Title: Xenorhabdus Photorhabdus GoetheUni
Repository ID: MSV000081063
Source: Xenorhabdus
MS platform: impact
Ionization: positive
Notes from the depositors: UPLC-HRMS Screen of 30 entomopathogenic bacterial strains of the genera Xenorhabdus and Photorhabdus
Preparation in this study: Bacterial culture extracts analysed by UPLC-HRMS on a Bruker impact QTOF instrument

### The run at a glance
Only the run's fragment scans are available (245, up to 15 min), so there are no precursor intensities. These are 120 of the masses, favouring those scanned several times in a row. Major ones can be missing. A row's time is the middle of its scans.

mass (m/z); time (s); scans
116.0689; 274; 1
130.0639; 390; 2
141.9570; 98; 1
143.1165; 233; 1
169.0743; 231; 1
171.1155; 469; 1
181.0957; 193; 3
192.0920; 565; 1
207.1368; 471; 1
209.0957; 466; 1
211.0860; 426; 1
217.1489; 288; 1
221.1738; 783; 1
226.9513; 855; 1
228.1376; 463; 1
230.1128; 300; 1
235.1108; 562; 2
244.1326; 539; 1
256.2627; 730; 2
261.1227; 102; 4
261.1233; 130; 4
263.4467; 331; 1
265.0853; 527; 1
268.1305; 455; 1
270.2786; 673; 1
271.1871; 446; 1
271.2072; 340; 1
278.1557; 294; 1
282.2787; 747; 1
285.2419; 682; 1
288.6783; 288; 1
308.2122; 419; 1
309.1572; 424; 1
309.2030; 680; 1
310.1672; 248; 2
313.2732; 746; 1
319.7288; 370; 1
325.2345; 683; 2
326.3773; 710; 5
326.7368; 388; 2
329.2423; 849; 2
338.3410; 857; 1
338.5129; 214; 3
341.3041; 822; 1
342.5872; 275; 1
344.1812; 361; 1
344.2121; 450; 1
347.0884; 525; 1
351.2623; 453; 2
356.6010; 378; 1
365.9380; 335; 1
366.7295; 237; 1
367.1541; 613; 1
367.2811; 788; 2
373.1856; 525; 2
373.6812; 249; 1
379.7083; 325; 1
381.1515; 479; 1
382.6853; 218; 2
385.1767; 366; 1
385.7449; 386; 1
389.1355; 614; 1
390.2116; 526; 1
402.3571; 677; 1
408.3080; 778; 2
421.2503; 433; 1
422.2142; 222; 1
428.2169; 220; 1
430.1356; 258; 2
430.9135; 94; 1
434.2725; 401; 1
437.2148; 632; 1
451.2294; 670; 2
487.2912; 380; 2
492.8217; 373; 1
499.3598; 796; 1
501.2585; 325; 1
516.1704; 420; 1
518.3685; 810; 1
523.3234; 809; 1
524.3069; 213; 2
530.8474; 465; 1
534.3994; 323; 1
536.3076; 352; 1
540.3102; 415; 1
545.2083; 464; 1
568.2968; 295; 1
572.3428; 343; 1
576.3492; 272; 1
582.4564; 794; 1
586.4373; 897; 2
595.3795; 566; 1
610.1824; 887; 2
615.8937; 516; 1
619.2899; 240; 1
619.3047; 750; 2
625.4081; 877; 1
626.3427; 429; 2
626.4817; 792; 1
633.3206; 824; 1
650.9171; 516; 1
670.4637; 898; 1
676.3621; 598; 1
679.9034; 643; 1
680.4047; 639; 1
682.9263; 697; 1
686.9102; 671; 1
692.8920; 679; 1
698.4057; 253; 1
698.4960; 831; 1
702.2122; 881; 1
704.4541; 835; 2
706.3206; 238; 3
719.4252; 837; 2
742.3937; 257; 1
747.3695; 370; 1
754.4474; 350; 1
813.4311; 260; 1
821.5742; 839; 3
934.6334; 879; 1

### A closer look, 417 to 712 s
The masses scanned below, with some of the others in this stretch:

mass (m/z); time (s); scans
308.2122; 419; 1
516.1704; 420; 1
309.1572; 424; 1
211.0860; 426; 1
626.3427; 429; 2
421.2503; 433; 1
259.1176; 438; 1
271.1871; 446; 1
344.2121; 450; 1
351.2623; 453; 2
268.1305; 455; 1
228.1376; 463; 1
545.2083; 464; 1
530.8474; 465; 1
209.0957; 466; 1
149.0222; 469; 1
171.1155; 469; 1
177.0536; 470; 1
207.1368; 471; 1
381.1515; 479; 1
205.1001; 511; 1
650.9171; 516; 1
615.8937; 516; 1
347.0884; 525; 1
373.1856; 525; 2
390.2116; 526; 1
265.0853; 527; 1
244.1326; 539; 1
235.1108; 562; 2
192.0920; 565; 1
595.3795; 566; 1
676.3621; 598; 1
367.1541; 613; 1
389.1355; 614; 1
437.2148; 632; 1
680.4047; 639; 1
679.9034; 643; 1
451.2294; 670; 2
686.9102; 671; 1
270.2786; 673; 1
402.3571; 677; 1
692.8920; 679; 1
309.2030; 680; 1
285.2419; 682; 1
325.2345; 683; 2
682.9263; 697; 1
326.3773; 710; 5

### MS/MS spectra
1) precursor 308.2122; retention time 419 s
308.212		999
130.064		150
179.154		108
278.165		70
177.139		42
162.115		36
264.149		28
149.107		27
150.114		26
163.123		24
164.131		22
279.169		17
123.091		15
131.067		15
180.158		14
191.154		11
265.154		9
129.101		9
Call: Tentative formulas, best first: C20H26N3+, score 0.40.

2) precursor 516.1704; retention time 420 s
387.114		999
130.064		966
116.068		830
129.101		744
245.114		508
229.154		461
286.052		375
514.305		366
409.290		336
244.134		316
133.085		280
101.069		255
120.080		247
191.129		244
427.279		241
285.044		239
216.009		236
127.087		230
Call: Low-mass fragments fit 130.064 C9H8N+, 116.068 C5H10NO2+, 101.069 C4H9N2O+. Commonly read as 130.064 (indole methylene), though other structures fit.

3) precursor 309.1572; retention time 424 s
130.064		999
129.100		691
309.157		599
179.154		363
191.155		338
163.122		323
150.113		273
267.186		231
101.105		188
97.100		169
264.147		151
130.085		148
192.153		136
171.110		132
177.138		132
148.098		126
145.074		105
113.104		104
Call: Tentative composition C17H22N2NaO2+. This ion alone may not settle the call. (p = 0.74).
Annotated peaks:
- 97.100: C7H13+
- 101.105: C5H13N2+
- 129.100: C6H13N2O+ (C11H9NaO lost)
- 130.064: C9H8N+ (C8H14NNaO2 lost)
- 130.085: C6H12NO2+ (C11H10NNa lost)
- 163.122: C10H15N2+ (C7H7NaO2 lost)
- 177.138: C11H17N2+ (C6H5NaO2 lost)
- 179.154: C11H19N2+ (C6H3NaO2 lost)
- 309.157: C17H22N2NaO2+ precursor

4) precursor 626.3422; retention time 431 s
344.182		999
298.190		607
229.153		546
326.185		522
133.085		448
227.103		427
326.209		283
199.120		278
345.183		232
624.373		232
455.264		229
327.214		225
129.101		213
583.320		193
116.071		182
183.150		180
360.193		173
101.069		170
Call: Low-mass fragments fit 116.071 C5H10NO2+, 101.069 C4H9N2O+.

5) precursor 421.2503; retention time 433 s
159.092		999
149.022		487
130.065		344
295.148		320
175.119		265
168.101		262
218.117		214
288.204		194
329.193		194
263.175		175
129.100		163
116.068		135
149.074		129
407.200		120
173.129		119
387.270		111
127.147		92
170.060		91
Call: Low-mass fragments fit 127.147 C9H19+, 116.068 C5H10NO2+. Tentative formulas, best first: C23H37N2O3S+, score 0.19.

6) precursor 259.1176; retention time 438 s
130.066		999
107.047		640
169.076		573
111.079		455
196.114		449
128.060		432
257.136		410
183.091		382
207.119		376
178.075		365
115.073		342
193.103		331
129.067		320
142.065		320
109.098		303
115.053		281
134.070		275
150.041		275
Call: Tentative formulas, best first: C13H15N4O2+, score 0.25.

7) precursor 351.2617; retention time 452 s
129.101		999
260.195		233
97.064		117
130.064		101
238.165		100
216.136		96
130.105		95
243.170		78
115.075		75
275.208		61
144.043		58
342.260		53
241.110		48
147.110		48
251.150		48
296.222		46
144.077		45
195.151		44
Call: Precursor loses C3H9NO2 to 260.195. Tentative formulas, best first: C20H35N2O3+, score 0.26.

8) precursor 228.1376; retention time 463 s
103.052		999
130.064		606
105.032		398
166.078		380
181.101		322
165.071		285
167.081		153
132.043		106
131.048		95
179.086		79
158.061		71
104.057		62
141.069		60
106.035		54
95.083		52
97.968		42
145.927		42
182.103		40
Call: Ion C15H18NO+, likely [M+H]+ of C15H17NO; structure open. (p = 0.87). Likely class: Benzene and substituted derivatives.
Annotated peaks:
- 95.083: C7H11+ (C8H7NO lost)
- 103.052: C8H7+ (C7H11NO lost)
- 105.032: C7H5O+ (C8H13N lost)
- 130.064: C9H8N+ (C6H10O lost)
- 131.048: C9H7O+ (C6H11N lost)
- 132.043: C8H6NO+ (C7H12 lost)
- 141.069: C11H9+ (C4H9NO lost)
- 179.086: C14H11+
- 181.101: C14H13+ (CH5NO lost)

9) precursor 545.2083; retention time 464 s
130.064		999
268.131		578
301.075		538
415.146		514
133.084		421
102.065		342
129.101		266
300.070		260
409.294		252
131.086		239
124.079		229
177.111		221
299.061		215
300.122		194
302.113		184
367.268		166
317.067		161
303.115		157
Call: Unassigned.

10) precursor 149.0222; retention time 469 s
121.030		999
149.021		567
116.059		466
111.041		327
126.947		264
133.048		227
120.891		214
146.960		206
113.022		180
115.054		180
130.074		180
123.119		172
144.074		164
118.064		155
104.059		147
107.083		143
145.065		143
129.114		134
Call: Tentative composition C8H5O3+. May be an in-source fragment. Some main peaks are unassigned, so the spectrum may be mixed.

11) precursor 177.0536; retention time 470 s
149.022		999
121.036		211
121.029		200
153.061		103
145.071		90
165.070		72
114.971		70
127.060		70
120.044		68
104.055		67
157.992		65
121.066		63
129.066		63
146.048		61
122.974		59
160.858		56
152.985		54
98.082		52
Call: Ion C10H9O3+, likely [M+H]+ of C10H8O3; structure open. (p = 0.74).
Annotated peaks:
- 149.022: C8H5O3+ (C2H4 lost)

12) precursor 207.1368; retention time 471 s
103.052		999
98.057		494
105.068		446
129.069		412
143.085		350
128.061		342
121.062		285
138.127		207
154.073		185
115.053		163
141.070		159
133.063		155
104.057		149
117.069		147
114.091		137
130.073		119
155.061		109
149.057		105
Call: Tentative composition C13H19O2+. (p = 0.90).
Chance of each structure for C13H18O2 [M+H]+:
- 2,4,6-Trimethyl-4-phenyl-1,3-dioxane, CC1CC(C)(c2ccccc2)OC(C)O1, p=0.14
- 3,4-dimethoxy-4-methyl-2,3-dihydro-1H-naphthalene, COC1CCc2ccccc2C1(C)OC, p=0.03
- something else, p=0.83
Annotated peaks:
- 103.052: C8H7+ (C5H12O2 lost)
- 105.068: C8H9+ (C5H10O2 lost)
- 117.069: C9H9+ (C4H10O2 lost)
- 121.062: C8H9O+ (C5H10O lost)
- 129.069: C10H9+
- 133.063: C9H9O+ (C4H10O lost)
- 143.085: C11H11+
- 149.057: C9H9O2+ (C4H10 lost)

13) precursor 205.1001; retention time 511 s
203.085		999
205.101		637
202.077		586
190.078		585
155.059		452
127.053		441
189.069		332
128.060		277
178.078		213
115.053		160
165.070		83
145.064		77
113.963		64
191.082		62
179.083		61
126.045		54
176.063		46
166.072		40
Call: Tentative composition C16H13+.

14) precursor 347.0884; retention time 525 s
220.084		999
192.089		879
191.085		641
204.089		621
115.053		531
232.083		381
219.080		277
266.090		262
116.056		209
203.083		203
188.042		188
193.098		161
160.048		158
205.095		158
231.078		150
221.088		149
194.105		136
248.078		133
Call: Tentative composition C19H16NaO5+. (p = 0.63).
Annotated peaks:
- 115.053: C9H7+
- 191.085: C15H11+ (C4H5NaO5 lost)
- 219.080: C16H11O+ (C3H5NaO4 lost)

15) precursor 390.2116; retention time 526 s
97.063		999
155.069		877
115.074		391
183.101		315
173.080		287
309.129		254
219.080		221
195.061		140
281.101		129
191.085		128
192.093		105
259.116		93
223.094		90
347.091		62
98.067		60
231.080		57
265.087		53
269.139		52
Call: Unassigned.

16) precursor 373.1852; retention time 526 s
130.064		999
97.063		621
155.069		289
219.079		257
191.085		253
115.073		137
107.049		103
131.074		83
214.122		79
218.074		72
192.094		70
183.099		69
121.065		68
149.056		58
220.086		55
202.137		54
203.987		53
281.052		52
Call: Tentative composition C18H29O8+. This ion alone may not settle the call. (p = 0.54).
Annotated peaks:
- 97.063: C6H9O+
- 107.049: C7H7O+
- 115.073: C6H11O2+
- 121.065: C8H9O+
- 155.069: C8H11O3+
- 183.099: C10H15O3+ (C8H14O5 lost)
- 191.085: C15H11+

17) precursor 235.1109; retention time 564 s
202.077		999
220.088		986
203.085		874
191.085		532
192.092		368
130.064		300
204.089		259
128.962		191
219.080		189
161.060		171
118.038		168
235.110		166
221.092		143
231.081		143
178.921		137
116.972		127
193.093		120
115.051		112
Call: Composition C17H15O+; not identified further. (p = 1.00).
Annotated peaks:
- 191.085: C15H11+ (C2H4O lost)
- 203.085: C16H11+ (CH4O lost)
- 219.080: C16H11O+ (CH4 lost)
- 235.110: C17H15O+ precursor

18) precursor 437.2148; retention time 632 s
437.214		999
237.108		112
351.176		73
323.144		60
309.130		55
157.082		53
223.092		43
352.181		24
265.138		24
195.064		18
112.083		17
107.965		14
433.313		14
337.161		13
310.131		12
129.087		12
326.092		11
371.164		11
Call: Tentative formulas, best first: C24H29N4O4+, score 0.09.

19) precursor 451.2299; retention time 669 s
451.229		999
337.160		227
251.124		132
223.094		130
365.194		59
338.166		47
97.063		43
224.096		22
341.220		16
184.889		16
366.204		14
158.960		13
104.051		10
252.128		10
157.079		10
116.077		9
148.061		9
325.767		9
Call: Ion C22H36NaO8+, likely [M+Na]+ of C22H36O8; structure open. (p = 0.92)

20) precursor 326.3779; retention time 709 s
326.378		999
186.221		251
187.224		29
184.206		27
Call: [M]+ of C22H48N: Didecyl-dimethylammonium, CCCCCCCCCC[N+](C)(C)CCCCCCCCCC, or an isomer much like it. (p = 0.96).
Annotated peaks:
- 184.206: C12H26N+ (C10H22 lost)
- 186.221: C12H28N+ (C10H20 lost)
- 326.378: C22H48N+ precursor

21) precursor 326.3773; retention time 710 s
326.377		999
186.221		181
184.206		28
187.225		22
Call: [M]+ of C22H48N: Didecyl-dimethylammonium, CCCCCCCCCC[N+](C)(C)CCCCCCCCCC, or an isomer much like it. (p = 0.96). Likely class: Organonitrogen compounds.
Annotated peaks:
- 184.206: C12H26N+ (C10H22 lost)
- 186.221: C12H28N+ (C10H20 lost)
- 326.377: C22H48N+ precursor

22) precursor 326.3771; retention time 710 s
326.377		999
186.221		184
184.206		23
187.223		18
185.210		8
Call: [M]+ of C22H48N: Didecyl-dimethylammonium, CCCCCCCCCC[N+](C)(C)CCCCCCCCCC, or an isomer much like it. (p = 0.96). Likely class: Organonitrogen compounds.
Annotated peaks:
- 184.206: C12H26N+ (C10H22 lost)
- 186.221: C12H28N+ (C10H20 lost)
- 326.377: C22H48N+ precursor

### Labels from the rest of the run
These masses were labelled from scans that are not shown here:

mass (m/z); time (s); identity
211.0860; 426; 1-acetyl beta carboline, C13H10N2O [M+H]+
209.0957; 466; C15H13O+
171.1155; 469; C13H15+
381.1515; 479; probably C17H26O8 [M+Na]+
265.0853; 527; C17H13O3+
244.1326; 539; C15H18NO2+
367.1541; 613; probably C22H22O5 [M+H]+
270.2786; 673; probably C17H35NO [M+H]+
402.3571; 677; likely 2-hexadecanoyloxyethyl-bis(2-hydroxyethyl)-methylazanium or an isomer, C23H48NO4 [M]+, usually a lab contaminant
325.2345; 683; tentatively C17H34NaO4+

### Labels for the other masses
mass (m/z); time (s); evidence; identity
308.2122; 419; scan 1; unknown
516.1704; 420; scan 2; unknown
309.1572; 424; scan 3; tentatively C17H22N2NaO2+
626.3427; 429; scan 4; unknown
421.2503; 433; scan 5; unknown
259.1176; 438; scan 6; unknown
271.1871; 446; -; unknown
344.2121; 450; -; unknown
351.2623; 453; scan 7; unknown
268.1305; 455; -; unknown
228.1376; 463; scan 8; probably C15H17NO [M+H]+
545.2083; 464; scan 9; unknown
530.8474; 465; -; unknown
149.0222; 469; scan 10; tentatively C8H5O3+ (the spectrum may be mixed)
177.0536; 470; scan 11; probably C10H8O3 [M+H]+
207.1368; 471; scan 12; tentatively C13H19O2+
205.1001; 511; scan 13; tentatively C16H13+
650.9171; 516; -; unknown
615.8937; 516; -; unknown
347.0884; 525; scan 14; tentatively C19H16NaO5+
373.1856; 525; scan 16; tentatively C18H29O8+
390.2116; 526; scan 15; unknown
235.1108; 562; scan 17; C17H15O+
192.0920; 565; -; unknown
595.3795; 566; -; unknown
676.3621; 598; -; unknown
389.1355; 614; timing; probably [M+Na]+ of the molecule that gives 367.1541 (C22H22O5)
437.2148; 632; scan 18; unknown
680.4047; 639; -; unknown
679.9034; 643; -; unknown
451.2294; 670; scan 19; probably C22H36O8 [M+Na]+
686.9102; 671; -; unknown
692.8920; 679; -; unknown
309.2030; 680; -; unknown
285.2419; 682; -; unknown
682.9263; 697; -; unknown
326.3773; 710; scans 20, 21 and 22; Didecyl-dimethylammonium or an isomer, C22H48N [M]+, usually a lab contaminant

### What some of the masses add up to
- At 613 s, 2 masses probably come from one molecule, C22H22O5: 367.1541 [M+H]+ and 389.1355 [M+Na]+.